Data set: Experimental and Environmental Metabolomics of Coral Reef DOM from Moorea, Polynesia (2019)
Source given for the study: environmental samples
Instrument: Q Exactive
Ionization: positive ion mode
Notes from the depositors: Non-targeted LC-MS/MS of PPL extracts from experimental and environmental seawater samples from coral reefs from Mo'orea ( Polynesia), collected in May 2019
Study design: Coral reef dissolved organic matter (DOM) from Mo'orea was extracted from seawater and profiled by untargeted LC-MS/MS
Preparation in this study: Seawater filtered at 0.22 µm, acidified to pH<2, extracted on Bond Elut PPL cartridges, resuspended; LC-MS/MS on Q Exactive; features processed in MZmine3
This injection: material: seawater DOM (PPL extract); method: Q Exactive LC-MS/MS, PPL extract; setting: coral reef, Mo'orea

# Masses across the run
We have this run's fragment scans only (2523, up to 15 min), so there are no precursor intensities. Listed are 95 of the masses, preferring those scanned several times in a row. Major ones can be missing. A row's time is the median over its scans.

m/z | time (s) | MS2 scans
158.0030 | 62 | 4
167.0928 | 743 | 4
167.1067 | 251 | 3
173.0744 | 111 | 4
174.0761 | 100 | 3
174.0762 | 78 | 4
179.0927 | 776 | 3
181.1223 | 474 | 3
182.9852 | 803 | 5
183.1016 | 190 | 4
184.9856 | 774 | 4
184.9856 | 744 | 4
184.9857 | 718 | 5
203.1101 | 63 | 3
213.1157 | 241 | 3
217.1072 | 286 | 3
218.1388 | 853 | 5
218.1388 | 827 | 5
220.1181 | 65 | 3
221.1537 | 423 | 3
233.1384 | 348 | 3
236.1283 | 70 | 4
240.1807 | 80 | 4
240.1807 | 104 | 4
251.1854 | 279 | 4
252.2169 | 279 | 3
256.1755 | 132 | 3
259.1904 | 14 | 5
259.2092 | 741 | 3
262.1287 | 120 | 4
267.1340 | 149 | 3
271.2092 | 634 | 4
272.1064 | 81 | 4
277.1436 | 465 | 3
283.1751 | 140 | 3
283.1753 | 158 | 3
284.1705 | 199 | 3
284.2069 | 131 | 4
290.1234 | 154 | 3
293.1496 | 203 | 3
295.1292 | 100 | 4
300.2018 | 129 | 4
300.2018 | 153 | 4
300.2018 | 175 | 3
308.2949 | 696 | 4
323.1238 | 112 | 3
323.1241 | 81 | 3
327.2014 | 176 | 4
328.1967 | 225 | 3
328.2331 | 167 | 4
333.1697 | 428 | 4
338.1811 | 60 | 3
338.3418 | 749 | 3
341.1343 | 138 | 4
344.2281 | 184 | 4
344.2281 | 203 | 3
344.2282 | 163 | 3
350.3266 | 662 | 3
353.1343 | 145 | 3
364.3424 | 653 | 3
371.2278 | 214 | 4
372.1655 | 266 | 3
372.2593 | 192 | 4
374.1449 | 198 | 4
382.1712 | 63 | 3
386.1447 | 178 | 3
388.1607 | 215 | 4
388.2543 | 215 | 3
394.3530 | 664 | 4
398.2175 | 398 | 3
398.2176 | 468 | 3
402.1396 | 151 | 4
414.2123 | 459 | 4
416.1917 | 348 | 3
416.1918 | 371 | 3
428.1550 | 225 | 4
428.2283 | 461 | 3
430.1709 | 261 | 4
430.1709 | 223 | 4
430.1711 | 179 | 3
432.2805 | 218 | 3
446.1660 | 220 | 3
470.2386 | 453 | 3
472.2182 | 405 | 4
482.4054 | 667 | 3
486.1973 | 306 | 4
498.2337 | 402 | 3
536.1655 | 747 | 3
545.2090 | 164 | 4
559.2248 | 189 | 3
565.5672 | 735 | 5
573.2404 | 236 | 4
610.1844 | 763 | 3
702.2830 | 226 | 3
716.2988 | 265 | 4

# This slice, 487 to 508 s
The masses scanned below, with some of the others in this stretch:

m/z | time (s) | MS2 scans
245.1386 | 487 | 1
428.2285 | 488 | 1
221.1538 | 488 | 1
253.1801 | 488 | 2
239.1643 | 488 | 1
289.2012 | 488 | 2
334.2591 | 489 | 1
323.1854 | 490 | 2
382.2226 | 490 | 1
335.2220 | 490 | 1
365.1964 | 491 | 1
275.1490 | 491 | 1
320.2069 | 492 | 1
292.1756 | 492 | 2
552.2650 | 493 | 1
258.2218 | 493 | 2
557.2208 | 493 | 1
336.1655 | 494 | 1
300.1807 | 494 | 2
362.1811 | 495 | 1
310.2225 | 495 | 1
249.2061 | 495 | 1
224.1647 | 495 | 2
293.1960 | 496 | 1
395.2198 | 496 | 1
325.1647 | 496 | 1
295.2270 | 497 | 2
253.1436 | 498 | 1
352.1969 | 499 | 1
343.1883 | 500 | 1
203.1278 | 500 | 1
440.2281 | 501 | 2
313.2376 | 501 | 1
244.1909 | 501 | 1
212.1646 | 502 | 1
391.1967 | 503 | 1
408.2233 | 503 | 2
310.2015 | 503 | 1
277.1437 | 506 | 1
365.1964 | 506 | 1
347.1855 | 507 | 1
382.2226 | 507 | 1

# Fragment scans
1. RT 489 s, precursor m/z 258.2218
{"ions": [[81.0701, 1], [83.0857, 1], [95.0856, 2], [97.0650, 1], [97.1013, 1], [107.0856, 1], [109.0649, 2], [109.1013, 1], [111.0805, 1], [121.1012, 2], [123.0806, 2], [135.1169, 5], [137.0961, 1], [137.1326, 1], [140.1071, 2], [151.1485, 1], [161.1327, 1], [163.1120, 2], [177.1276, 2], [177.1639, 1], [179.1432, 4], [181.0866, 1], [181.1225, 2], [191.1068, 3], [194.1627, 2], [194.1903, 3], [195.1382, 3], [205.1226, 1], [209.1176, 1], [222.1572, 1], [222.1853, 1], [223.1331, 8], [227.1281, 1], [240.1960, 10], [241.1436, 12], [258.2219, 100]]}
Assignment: Low-mass fragments fit 161.1327 C12H17+, 151.1485 C11H19+, 137.1326 C10H17+, 135.1169 C10H15+, 121.1012 C9H13+, 109.1013 C8H13+, 107.0856 C8H11+, 97.1013 C7H13+, 95.0856 C7H11+, 83.0857 C6H11+, 81.0701 C6H9+. No confident formula. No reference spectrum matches.

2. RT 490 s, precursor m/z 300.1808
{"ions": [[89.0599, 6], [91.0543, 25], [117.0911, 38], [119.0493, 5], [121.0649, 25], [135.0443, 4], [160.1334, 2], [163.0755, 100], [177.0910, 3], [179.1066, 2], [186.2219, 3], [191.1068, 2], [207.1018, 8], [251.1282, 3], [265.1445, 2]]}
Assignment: Composition C15H26NO5+; not identified further. Confidence 1.00.
Peak formulas, by exact mass: 89.0599 = C4H9O2+; 91.0543 = C7H7+; 117.0911 = C6H13O2+ loss of C9H13NO3; 119.0493 = C8H7O+; 121.0649 = C8H9O+ loss of C7H17NO4; 135.0443 = C8H7O2+; 163.0755 = C10H11O2+; 207.1018 = C12H15O3+

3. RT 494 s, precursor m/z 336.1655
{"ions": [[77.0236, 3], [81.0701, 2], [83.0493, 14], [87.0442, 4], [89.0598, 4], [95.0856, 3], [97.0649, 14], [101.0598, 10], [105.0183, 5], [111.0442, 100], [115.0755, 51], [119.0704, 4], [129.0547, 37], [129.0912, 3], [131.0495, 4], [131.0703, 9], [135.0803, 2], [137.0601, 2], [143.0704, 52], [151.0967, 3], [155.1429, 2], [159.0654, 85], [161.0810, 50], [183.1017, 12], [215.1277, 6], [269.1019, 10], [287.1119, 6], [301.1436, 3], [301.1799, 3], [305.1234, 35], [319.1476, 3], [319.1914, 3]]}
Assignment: Composition C14H26NO8+; not identified further. Confidence 0.99.
Peak formulas, by exact mass: 83.0493 = C5H7O+; 89.0598 = C4H9O2+; 97.0649 = C6H9O+; 101.0598 = C5H9O2+; 105.0183 = C3H5O4+; 111.0442 = C6H7O2+; 115.0755 = C6H11O2+; 119.0704 = C5H11O3+; 129.0547 = C6H9O3+; 131.0703 = C6H11O3+; 143.0704 = C7H11O3+ loss of C7H15NO5; 159.0654 = C7H11O4+ loss of C7H15NO4; 161.0810 = C7H13O4+ loss of C7H13NO4; 183.1017 = C10H15O3+ loss of C4H11NO5; 215.1277 = C11H19O4+ loss of C3H7NO4; 269.1019 = C13H17O6+; 287.1119 = C13H19O7+; 305.1234 = C13H21O8+ loss of CH5N

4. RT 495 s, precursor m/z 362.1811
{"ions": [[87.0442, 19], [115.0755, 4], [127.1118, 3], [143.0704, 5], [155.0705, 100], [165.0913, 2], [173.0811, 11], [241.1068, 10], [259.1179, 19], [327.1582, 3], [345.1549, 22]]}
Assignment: Tentatively CC1CC(=O)OC(C)CC(=O)OC(C)CC(=O)OC(C)CC(=O)O1 (C16H24O8, [M+NH4]+). Confidence 0.53.
Chance of each structure for C16H24O8 [M+NH4]+: CC1CC(=O)OC(C)CC(=O)OC(C)CC(=O)OC(C)CC(=O)O1 53%; something else 47%
Peak formulas, by exact mass: 87.0442 = C4H7O2+; 115.0755 = C6H11O2+; 143.0704 = C7H11O3+; 155.0705 = C8H11O3+; 173.0811 = C8H13O4+ loss of C8H15NO4; 241.1068 = C12H17O5+ loss of C4H11NO3; 259.1179 = C12H19O6+ loss of C4H9NO2; 345.1549 = C16H25O8+ loss of NH3

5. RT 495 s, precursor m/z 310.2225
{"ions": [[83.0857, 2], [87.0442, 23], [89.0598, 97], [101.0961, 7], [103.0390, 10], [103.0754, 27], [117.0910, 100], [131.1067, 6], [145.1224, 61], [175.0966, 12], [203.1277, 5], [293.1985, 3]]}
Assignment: Likely formula C14H28O6 ([M+NH4]+, ion C14H32NO6+). Confidence 0.95.
Chance of each structure for C14H28O6 [M+NH4]+: CCCCOCCOCCOCC(=O)OCCOCC (in silico) 8%; ethyl 2-[2-[2-(2-butoxyethoxy)ethoxy]ethoxy]acetate, CCCCOCCOCCOCCOCC(=O)OCC 5%; something else 87%
Peak formulas, by exact mass: 87.0442 = C4H7O2+; 89.0598 = C4H9O2+; 101.0961 = C6H13O+; 103.0390 = C4H7O3+; 103.0754 = C5H11O2+; 117.0910 = C6H13O2+ loss of C8H19NO4; 131.1067 = C7H15O2+ loss of C7H17NO4; 145.1224 = C8H17O2+ loss of C6H15NO4

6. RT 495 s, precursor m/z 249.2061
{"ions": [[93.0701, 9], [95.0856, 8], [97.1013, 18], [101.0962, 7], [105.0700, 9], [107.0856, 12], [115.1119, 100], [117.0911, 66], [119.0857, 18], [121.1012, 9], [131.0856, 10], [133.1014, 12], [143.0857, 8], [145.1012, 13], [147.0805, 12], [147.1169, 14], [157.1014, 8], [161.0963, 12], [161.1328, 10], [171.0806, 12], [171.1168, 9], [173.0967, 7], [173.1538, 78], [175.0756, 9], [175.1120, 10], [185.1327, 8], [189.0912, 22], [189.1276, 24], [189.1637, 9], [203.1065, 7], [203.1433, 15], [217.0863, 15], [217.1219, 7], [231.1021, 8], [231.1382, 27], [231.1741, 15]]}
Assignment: Likely formula C13H28O4 ([M+H]+, ion C13H29O4+). Confidence 0.99. Class: Organooxygen compounds.
Peak formulas, by exact mass: 93.0701 = C7H9+; 95.0856 = C7H11+; 97.1013 = C7H13+; 101.0962 = C6H13O+ loss of C7H16O3; 105.0700 = C8H9+; 107.0856 = C8H11+; 115.1119 = C7H15O+ loss of C6H14O3; 117.0911 = C6H13O2+ loss of C7H16O2; 119.0857 = C9H11+; 121.1012 = C9H13+; 133.1014 = C10H13+; 147.1169 = C11H15+; 161.1328 = C12H17+; 173.1538 = C10H21O2+ loss of C3H8O2

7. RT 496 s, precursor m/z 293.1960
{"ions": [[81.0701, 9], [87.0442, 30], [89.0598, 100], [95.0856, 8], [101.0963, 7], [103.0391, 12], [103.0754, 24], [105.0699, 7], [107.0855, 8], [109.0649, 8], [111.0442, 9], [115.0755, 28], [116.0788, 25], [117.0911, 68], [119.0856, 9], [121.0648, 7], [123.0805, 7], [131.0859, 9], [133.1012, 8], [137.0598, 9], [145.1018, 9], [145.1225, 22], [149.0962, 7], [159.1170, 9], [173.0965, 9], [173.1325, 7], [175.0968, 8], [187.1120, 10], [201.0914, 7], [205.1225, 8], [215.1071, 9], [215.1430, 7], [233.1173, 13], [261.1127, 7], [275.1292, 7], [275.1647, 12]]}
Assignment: Elutes with scan 5, and the two masses fit one molecule, C14H28O6, as [M+NH4]+ there and [M+H]+ here. That would make the ion C14H29O6+.
Peak formulas, by exact mass: 81.0701 = C6H9+; 87.0442 = C4H7O2+; 89.0598 = C4H9O2+; 95.0856 = C7H11+; 101.0963 = C6H13O+ loss of C8H16O5; 103.0391 = C4H7O3+ loss of C10H22O3; 103.0754 = C5H11O2+ loss of C9H18O4; 105.0699 = C8H9+; 107.0855 = C8H11+; 109.0649 = C7H9O+; 111.0442 = C6H7O2+; 115.0755 = C6H11O2+ loss of C8H18O4; 117.0911 = C6H13O2+ loss of C8H16O4; 119.0856 = C9H11+; 121.0648 = C8H9O+; 123.0805 = C8H11O+; 131.0859 = C10H11+; 133.1012 = C10H13+; 137.0598 = C8H9O2+; 145.1018 = C11H13+; 145.1225 = C8H17O2+ loss of C6H12O4; 149.0962 = C10H13O+; 159.1170 = C12H15+; 173.1325 = C13H17+; 175.0968 = C8H15O4+ loss of C6H14O2; 205.1225 = C13H17O2+

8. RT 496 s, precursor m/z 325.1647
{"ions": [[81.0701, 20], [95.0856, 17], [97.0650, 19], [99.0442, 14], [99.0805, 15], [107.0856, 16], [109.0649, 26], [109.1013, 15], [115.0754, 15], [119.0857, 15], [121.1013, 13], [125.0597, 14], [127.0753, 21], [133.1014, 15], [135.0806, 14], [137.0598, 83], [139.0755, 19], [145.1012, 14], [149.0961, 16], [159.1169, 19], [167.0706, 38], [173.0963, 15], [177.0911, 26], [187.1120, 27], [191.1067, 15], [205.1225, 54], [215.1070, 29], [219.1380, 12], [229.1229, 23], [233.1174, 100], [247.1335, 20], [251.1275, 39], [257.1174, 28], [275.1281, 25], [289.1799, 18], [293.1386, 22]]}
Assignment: Likely formula C17H24O6 ([M+H]+, ion C17H25O6+). Confidence 0.86.
Peak formulas, by exact mass: 81.0701 = C6H9+; 95.0856 = C7H11+; 97.0650 = C6H9O+; 99.0442 = C5H7O2+; 99.0805 = C6H11O+; 107.0856 = C8H11+; 109.0649 = C7H9O+; 109.1013 = C8H13+; 115.0754 = C6H11O2+; 119.0857 = C9H11+; 121.1013 = C9H13+; 125.0597 = C7H9O2+; 127.0753 = C7H11O2+ loss of C10H14O4; 133.1014 = C10H13+ loss of C7H12O6; 135.0806 = C9H11O+ loss of C8H14O5; 137.0598 = C8H9O2+ loss of C9H16O4; 139.0755 = C8H11O2+ loss of C9H14O4; 145.1012 = C11H13+ loss of C6H12O6; 149.0961 = C10H13O+ loss of C7H12O5; 159.1169 = C12H15+ loss of C5H10O6; 167.0706 = C9H11O3+ loss of C8H14O3; 173.0963 = C12H13O+ loss of C5H12O5; 177.0911 = C11H13O2+ loss of C6H12O4; 187.1120 = C13H15O+ loss of C4H10O5; 191.1067 = C12H15O2+ loss of C5H10O4; 205.1225 = C13H17O2+ loss of C4H8O4; 215.1070 = C14H15O2+; 219.1380 = C14H19O2+ loss of C3H6O4; 229.1229 = C15H17O2+; 233.1174 = C14H17O3+ loss of C3H8O3; 247.1335 = C15H19O3+ loss of C2H6O3; 251.1275 = C14H19O4+ loss of C3H6O2; 257.1174 = C16H17O3+; 275.1281 = C16H19O4+; 293.1386 = C16H21O5+ loss of CH4O

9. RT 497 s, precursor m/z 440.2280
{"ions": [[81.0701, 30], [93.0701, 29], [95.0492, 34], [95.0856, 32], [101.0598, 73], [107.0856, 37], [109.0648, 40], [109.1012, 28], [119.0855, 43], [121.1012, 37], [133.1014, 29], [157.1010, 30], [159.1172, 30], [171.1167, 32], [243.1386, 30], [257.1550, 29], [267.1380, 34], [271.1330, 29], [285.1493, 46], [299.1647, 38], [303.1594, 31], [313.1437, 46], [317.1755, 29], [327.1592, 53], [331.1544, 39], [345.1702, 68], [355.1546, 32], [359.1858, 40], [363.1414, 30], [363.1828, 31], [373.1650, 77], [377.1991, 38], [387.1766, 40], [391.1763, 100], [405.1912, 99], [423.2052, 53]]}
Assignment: Likely formula C22H30O8 ([M+NH4]+, ion C22H34NO8+). Confidence 0.96.
Peak formulas, by exact mass: 81.0701 = C6H9+; 93.0701 = C7H9+; 95.0492 = C6H7O+; 95.0856 = C7H11+; 101.0598 = C5H9O2+; 107.0856 = C8H11+; 109.0648 = C7H9O+; 109.1012 = C8H13+; 119.0855 = C9H11+; 121.1012 = C9H13+; 133.1014 = C10H13+; 157.1010 = C12H13+; 159.1172 = C12H15+; 171.1167 = C13H15+; 243.1386 = C16H19O2+ loss of C6H15NO6; 299.1647 = C19H23O3+; 303.1594 = C18H23O4+ loss of C4H11NO4; 313.1437 = C19H21O4+; 317.1755 = C19H25O4+ loss of C3H9NO4; 327.1592 = C20H23O4+; 331.1544 = C19H23O5+; 345.1702 = C20H25O5+; 355.1546 = C21H23O5+; 359.1858 = C21H27O5+; 373.1650 = C21H25O6+; 391.1763 = C21H27O7+; 405.1912 = C22H29O7+ loss of H2O + NH3

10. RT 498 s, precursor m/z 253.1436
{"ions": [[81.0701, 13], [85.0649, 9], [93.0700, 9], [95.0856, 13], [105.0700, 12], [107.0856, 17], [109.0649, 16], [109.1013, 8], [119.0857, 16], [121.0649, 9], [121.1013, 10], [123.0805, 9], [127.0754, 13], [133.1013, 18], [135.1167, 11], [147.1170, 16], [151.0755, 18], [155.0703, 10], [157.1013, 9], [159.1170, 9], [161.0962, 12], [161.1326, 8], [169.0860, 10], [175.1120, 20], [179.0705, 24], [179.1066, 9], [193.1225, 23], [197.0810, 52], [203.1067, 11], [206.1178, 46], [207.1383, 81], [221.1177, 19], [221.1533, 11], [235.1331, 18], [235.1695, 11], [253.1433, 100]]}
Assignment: Likely formula C14H20O4 ([M+H]+, ion C14H21O4+). Confidence 0.90.
Peak formulas, by exact mass: 81.0701 = C6H9+ loss of C8H12O4; 85.0649 = C5H9O+ loss of C9H12O3; 93.0700 = C7H9+ loss of C7H12O4; 95.0856 = C7H11+ loss of C7H10O4; 105.0700 = C8H9+ loss of C6H12O4; 107.0856 = C8H11+ loss of C6H10O4; 109.0649 = C7H9O+ loss of C7H12O3; 109.1013 = C8H13+ loss of C6H8O4; 119.0857 = C9H11+ loss of C5H10O4; 121.0649 = C8H9O+ loss of C6H12O3; 121.1013 = C9H13+ loss of C5H8O4; 123.0805 = C8H11O+ loss of C6H10O3; 127.0754 = C7H11O2+ loss of C7H10O2; 133.1013 = C10H13+ loss of C4H8O4; 135.1167 = C10H15+ loss of C4H6O4; 147.1170 = C11H15+ loss of C3H6O4; 151.0755 = C9H11O2+ loss of C5H10O2; 155.0703 = C8H11O3+ loss of C6H10O; 157.1013 = C12H13+; 159.1170 = C12H15+ loss of C2H6O4; 161.0962 = C11H13O+ loss of C3H8O3; 161.1326 = C12H17+ loss of C2H4O4; 169.0860 = C9H13O3+ loss of C5H8O; 175.1120 = C12H15O+ loss of C2H6O3; 179.0705 = C10H11O3+ loss of C4H10O; 179.1066 = C11H15O2+ loss of C3H6O2; 193.1225 = C12H17O2+ loss of C2H4O2; 197.0810 = C10H13O4+ loss of C4H8; 203.1067 = C13H15O2+; 207.1383 = C13H19O2+ loss of CH2O2; 221.1177 = C13H17O3+ loss of CH4O; 235.1331 = C14H19O3+ loss of H2O; 253.1433 = C14H21O4+ (precursor)

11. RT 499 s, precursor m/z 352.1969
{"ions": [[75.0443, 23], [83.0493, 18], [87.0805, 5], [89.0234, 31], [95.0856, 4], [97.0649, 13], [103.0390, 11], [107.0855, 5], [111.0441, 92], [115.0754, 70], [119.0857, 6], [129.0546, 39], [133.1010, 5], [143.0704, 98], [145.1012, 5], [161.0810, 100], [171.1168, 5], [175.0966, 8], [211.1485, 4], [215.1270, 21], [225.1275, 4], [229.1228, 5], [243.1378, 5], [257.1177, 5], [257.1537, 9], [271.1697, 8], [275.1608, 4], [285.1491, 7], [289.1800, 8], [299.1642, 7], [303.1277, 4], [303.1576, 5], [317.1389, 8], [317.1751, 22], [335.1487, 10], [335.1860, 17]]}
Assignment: Likely formula C15H26O8 ([M+NH4]+, ion C15H30NO8+). Confidence 0.98.
Peak formulas, by exact mass: 75.0443 = C3H7O2+; 83.0493 = C5H7O+; 87.0805 = C5H11O+; 89.0234 = C3H5O3+; 95.0856 = C7H11+; 97.0649 = C6H9O+; 103.0390 = C4H7O3+; 107.0855 = C8H11+; 111.0441 = C6H7O2+; 115.0754 = C6H11O2+; 119.0857 = C9H11+; 129.0546 = C6H9O3+; 133.1010 = C10H13+; 143.0704 = C7H11O3+; 145.1012 = C11H13+; 161.0810 = C7H13O4+ loss of C8H17NO4; 171.1168 = C13H15+; 175.0966 = C8H15O4+ loss of C7H15NO4; 215.1270 = C11H19O4+ loss of C4H11NO4

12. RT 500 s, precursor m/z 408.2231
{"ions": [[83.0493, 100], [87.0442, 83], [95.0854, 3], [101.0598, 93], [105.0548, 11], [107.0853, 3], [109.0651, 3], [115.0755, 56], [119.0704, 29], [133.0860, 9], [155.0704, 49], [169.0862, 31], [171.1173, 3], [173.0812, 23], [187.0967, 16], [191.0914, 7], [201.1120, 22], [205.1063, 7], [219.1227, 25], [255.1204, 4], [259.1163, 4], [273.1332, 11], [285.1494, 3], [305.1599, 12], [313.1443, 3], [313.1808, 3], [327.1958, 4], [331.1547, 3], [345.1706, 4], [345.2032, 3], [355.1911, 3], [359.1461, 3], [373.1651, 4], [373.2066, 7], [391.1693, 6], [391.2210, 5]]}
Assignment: Likely formula C18H30O9 ([M+NH4]+, ion C18H34NO9+). Confidence 0.99. Class: Carboxylic acids and derivatives.
Peak formulas, by exact mass: 83.0493 = C5H7O+; 87.0442 = C4H7O2+; 101.0598 = C5H9O2+; 105.0548 = C4H9O3+; 115.0755 = C6H11O2+; 119.0704 = C5H11O3+; 133.0860 = C6H13O3+; 155.0704 = C8H11O3+; 169.0862 = C9H13O3+; 173.0812 = C8H13O4+; 187.0967 = C9H15O4+; 191.0914 = C8H15O5+; 201.1120 = C10H17O4+; 205.1063 = C9H17O5+; 219.1227 = C10H19O5+ loss of C8H15NO4; 273.1332 = C13H21O6+ loss of C5H13NO3; 305.1599 = C14H25O7+ loss of C4H9NO2

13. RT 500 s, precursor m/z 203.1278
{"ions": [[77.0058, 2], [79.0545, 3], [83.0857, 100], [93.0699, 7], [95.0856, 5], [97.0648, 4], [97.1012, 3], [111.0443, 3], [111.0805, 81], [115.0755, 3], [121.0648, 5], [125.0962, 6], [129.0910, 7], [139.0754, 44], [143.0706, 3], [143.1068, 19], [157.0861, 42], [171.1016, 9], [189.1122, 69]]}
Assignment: Likely formula C10H18O4 ([M+H]+, ion C10H19O4+). Confidence 0.99. Class: Fatty Acyls.
Chance of each structure for C10H18O4 [M+H]+: 8-ethoxy-8-oxooctanoic acid, CCOC(=O)CCCCCCC(=O)O 18%; Dimethyl suberate, COC(=O)CCCCCCC(=O)OC 13%; Sebacic acid, O=C(O)CCCCCCCCC(=O)O 9%; COC(=O)CCCCCCCC(=O)O 8%; something else 52%
Peak formulas, by exact mass: 83.0857 = C6H11+ loss of C4H8O4; 93.0699 = C7H9+; 95.0856 = C7H11+ loss of C3H8O4; 111.0805 = C7H11O+ loss of C3H8O3; 121.0648 = C8H9O+; 125.0962 = C8H13O+ loss of C2H6O3; 129.0910 = C7H13O2+ loss of C3H6O2; 139.0754 = C8H11O2+; 143.1068 = C8H15O2+ loss of C2H4O2; 157.0861 = C8H13O3+ loss of C2H6O; 171.1016 = C9H15O3+ loss of CH4O; 189.1122 = C9H17O4+ loss of CH2

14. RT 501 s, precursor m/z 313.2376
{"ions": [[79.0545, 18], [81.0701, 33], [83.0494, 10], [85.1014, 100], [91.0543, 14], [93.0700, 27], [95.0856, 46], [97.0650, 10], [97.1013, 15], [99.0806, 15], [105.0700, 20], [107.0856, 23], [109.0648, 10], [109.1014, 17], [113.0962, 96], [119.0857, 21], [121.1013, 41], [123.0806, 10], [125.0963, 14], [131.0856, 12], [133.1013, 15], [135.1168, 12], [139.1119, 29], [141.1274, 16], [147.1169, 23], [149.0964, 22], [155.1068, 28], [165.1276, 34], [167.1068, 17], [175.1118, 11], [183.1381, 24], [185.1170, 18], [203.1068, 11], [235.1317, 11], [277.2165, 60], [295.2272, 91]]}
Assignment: Composition C18H33O4+; not identified further. Confidence 0.99.
Chance of each structure for C18H32O4 [M+H]+: 10,12-dioxooctadecanoic acid, CCCCCCC(=O)CC(=O)CCCCCCCCC(=O)O 13%; something else 87%
Peak formulas, by exact mass: 79.0545 = C6H7+; 81.0701 = C6H9+; 83.0494 = C5H7O+; 85.1014 = C6H13+; 91.0543 = C7H7+; 93.0700 = C7H9+; 95.0856 = C7H11+; 97.0650 = C6H9O+; 97.1013 = C7H13+; 99.0806 = C6H11O+; 105.0700 = C8H9+; 107.0856 = C8H11+; 109.0648 = C7H9O+; 109.1014 = C8H13+; 113.0962 = C7H13O+; 119.0857 = C9H11+; 121.1013 = C9H13+ loss of C9H20O4; 123.0806 = C8H11O+ loss of C10H22O3; 125.0963 = C8H13O+ loss of C10H20O3; 131.0856 = C10H11+; 133.1013 = C10H13+; 135.1168 = C10H15+ loss of C8H18O4; 139.1119 = C9H15O+ loss of C9H18O3; 141.1274 = C9H17O+ loss of C9H16O3; 147.1169 = C11H15+; 149.0964 = C10H13O+; 155.1068 = C9H15O2+ loss of C9H18O2; 165.1276 = C11H17O+ loss of C7H16O3; 167.1068 = C10H15O2+ loss of C8H18O2; 183.1381 = C11H19O2+ loss of C7H14O2; 185.1170 = C10H17O3+ loss of C8H16O; 277.2165 = C18H29O2+ loss of 2 H2O; 295.2272 = C18H31O3+ loss of H2O

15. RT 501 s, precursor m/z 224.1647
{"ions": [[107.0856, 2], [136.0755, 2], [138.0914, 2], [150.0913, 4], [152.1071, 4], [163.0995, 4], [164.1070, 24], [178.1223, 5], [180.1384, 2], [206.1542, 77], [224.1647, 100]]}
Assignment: Likely formula C13H21NO2 ([M+H]+, ion C13H22NO2+). Confidence 0.85.
Peak formulas, by exact mass: 150.0913 = C9H12NO+ loss of C4H10O; 152.1071 = C9H14NO+ loss of C4H8O; 164.1070 = C10H14NO+ loss of C3H8O; 178.1223 = C11H16NO+ loss of C2H6O; 206.1542 = C13H20NO+ loss of H2O; 224.1647 = C13H22NO2+ (precursor)

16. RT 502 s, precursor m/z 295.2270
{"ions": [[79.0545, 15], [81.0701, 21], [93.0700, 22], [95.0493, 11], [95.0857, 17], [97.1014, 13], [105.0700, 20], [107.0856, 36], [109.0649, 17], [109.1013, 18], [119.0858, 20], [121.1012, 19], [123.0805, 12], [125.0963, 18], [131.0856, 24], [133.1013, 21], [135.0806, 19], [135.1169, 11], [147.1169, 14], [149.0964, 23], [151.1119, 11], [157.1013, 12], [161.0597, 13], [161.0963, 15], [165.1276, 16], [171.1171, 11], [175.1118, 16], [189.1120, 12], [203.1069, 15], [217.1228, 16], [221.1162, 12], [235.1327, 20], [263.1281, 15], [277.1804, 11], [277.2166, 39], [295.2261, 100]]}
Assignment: Composition C18H31O3+; not identified further. Confidence 1.00.
Peak formulas, by exact mass: 79.0545 = C6H7+; 81.0701 = C6H9+; 93.0700 = C7H9+; 95.0493 = C6H7O+; 95.0857 = C7H11+; 97.1014 = C7H13+ loss of C11H18O3; 105.0700 = C8H9+ loss of C10H22O3; 107.0856 = C8H11+ loss of C10H20O3; 109.0649 = C7H9O+ loss of C11H22O2; 109.1013 = C8H13+ loss of C10H18O3; 119.0858 = C9H11+ loss of C9H20O3; 121.1012 = C9H13+ loss of C9H18O3; 123.0805 = C8H11O+ loss of C10H20O2; 125.0963 = C8H13O+ loss of C10H18O2; 131.0856 = C10H11+; 133.1013 = C10H13+ loss of C8H18O3; 135.0806 = C9H11O+ loss of C9H20O2; 135.1169 = C10H15+ loss of C8H16O3; 147.1169 = C11H15+ loss of C7H16O3; 149.0964 = C10H13O+ loss of C8H18O2; 151.1119 = C10H15O+ loss of C8H16O2; 157.1013 = C12H13+; 161.0963 = C11H13O+; 165.1276 = C11H17O+ loss of C7H14O2; 277.2166 = C18H29O2+ loss of H2O; 295.2261 = C18H31O3+ (precursor)

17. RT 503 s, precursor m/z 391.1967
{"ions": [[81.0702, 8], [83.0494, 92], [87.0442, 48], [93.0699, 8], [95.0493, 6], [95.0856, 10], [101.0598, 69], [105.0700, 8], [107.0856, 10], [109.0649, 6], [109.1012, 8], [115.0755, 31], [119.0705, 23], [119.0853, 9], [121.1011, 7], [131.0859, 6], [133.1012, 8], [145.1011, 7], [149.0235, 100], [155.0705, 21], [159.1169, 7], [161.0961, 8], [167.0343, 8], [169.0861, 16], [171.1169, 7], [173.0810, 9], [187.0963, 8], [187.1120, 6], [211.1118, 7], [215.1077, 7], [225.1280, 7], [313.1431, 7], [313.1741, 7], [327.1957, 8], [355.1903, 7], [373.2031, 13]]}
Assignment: Comes out with scan 12, and together they fit one molecule, C18H30O9, as [M+NH4]+ there and [M+H]+ here. So this ion is probably C18H31O9+.
Peak formulas, by exact mass: 81.0702 = C6H9+; 83.0494 = C5H7O+; 87.0442 = C4H7O2+; 93.0699 = C7H9+; 95.0493 = C6H7O+; 95.0856 = C7H11+; 101.0598 = C5H9O2+; 105.0700 = C8H9+; 107.0856 = C8H11+; 109.0649 = C7H9O+; 109.1012 = C8H13+; 115.0755 = C6H11O2+; 119.0705 = C5H11O3+; 119.0853 = C9H11+; 121.1011 = C9H13+; 131.0859 = C10H11+; 133.1012 = C10H13+; 145.1011 = C11H13+; 149.0235 = C8H5O3+; 155.0705 = C8H11O3+; 159.1169 = C12H15+; 161.0961 = C11H13O+; 167.0343 = C8H7O4+; 169.0861 = C9H13O3+; 171.1169 = C13H15+; 173.0810 = C8H13O4+; 187.0963 = C9H15O4+; 187.1120 = C13H15O+; 211.1118 = C15H15O+; 215.1077 = C14H15O2+; 225.1280 = C16H17O+

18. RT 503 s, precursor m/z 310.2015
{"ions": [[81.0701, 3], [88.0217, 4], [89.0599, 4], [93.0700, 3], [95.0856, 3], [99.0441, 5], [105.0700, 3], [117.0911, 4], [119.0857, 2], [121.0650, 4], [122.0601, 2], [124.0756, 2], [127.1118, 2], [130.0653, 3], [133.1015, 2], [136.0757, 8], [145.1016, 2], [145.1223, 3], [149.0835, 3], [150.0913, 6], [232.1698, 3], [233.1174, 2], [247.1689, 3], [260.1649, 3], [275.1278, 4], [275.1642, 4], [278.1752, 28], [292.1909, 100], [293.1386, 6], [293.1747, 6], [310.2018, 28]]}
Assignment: Composition C17H28NO4+; not identified further. Confidence 1.00.
Peak formulas, by exact mass: 99.0441 = C5H7O2+; 117.0911 = C6H13O2+ loss of C11H15NO2; 136.0757 = C8H10NO+ loss of C9H18O3; 150.0913 = C9H12NO+ loss of C8H16O3; 275.1642 = C17H23O3+ loss of H2O + NH3; 278.1752 = C16H24NO3+ loss of CH4O; 292.1909 = C17H26NO3+ loss of H2O; 293.1747 = C17H25O4+ loss of NH3; 310.2018 = C17H28NO4+ (precursor)

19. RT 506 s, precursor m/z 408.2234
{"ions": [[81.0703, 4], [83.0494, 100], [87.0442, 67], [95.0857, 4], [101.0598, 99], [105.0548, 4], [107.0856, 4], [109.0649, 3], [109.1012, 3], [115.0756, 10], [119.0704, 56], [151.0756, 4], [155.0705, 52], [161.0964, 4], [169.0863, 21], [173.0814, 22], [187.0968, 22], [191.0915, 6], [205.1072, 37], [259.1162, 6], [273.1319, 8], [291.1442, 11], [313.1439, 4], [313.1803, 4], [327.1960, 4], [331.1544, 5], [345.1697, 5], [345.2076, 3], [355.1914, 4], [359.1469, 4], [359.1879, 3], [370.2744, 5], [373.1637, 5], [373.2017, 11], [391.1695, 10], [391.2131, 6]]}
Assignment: Likely formula C18H30O9 ([M+NH4]+, ion C18H34NO9+). Confidence 0.97. Class: Carboxylic acids and derivatives.
Peak formulas, by exact mass: 81.0703 = C6H9+; 83.0494 = C5H7O+; 87.0442 = C4H7O2+; 95.0857 = C7H11+; 101.0598 = C5H9O2+; 105.0548 = C4H9O3+; 107.0856 = C8H11+; 115.0756 = C6H11O2+; 119.0704 = C5H11O3+; 155.0705 = C8H11O3+; 169.0863 = C9H13O3+; 173.0814 = C8H13O4+; 187.0968 = C9H15O4+; 191.0915 = C8H15O5+; 205.1072 = C9H17O5+; 291.1442 = C13H23O7+ loss of C5H11NO2

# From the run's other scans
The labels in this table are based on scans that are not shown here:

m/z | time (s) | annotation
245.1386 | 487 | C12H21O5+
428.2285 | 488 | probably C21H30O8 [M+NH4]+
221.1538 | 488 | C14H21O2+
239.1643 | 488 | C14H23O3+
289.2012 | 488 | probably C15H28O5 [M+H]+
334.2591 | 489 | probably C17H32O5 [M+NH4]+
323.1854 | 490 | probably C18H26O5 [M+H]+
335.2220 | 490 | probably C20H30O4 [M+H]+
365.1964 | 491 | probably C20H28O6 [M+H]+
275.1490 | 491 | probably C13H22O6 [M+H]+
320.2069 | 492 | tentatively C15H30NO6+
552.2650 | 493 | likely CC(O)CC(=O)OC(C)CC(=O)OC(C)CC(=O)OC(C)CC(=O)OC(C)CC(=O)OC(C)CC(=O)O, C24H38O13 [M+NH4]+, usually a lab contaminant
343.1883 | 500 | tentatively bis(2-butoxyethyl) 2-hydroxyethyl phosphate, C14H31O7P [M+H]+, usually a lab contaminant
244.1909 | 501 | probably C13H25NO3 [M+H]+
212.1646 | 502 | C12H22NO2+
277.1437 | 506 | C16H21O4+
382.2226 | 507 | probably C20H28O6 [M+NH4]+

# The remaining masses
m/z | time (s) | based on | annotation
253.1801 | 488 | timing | probably [M+H-2H2O]+ of the molecule that gives 289.2012 (C15H28O5)
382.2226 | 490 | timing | probably [M+NH4]+ of the molecule that gives 365.1964 (C20H28O6)
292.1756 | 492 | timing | probably [M+NH4]+ of the molecule that gives 275.1490 (C13H22O6)
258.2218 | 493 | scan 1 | no label
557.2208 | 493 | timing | probably [M+Na]+ of the molecule that gives 552.2650 (C24H38O13), usually a lab contaminant
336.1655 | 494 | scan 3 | C14H26NO8+
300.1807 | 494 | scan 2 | C15H26NO5+
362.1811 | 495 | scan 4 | tentatively CC1CC(=O)OC(C)CC(=O)OC(C)CC(=O)OC(C)CC(=O)O1, C16H24O8 [M+NH4]+
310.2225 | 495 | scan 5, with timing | probably [M+NH4]+ of the molecule that gives 293.1960 (C14H28O6)
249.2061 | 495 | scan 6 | probably C13H28O4 [M+H]+
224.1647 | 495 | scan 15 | probably C13H21NO2 [M+H]+
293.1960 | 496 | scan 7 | probably C14H28O6 [M+H]+
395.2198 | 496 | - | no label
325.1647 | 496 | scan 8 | probably C17H24O6 [M+H]+
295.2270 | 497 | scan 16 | C18H31O3+
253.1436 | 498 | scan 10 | probably C14H20O4 [M+H]+
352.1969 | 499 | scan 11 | probably C15H26O8 [M+NH4]+
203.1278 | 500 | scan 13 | probably C10H18O4 [M+H]+
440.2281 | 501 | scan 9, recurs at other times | probably C22H30O8 [M+NH4]+ (perhaps background, or a peak's tail)
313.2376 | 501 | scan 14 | C18H33O4+
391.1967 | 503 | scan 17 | probably C18H30O9 [M+H]+
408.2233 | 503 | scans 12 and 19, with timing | probably [M+NH4]+ of the molecule that gives 391.1967 (C18H30O9)
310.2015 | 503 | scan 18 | C17H28NO4+
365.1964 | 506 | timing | probably [M+H]+ of the molecule that gives 382.2226 (C20H28O6)
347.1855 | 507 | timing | probably [M+H-H2O]+ of the molecule that gives 382.2226 (C20H28O6)

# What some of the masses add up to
- At 488 s, 2 masses probably come from one molecule, C15H28O5: 289.2012 [M+H]+ and 253.1801 [M+H-2H2O]+.
- At 491 s, 2 masses probably come from one molecule, C20H28O6: 365.1964 [M+H]+ and 382.2226 [M+NH4]+.
- At 491 s, 2 masses probably come from one molecule, C13H22O6: 275.1490 [M+H]+ and 292.1756 [M+NH4]+.
- At 493 s, 2 masses probably come from one molecule, likely CC(O)CC(=O)OC(C)CC(=O)OC(C)CC(=O)OC(C)CC(=O)OC(C)CC(=O)OC(C)CC(=O)O (C24H38O13), usually a lab contaminant: 552.2650 [M+NH4]+ and 557.2208 [M+Na]+.
- At 496 s, 2 masses probably come from one molecule, C14H28O6: 293.1960 [M+H]+ and 310.2225 [M+NH4]+.
- At 503 s, 2 masses probably come from one molecule, C18H30O9: 391.1967 [M+H]+ and 408.2233 [M+NH4]+.
- At 507 s, 3 masses probably come from one molecule, C20H28O6: 382.2226 [M+NH4]+, 365.1964 [M+H]+ and 347.1855 [M+H-H2O]+.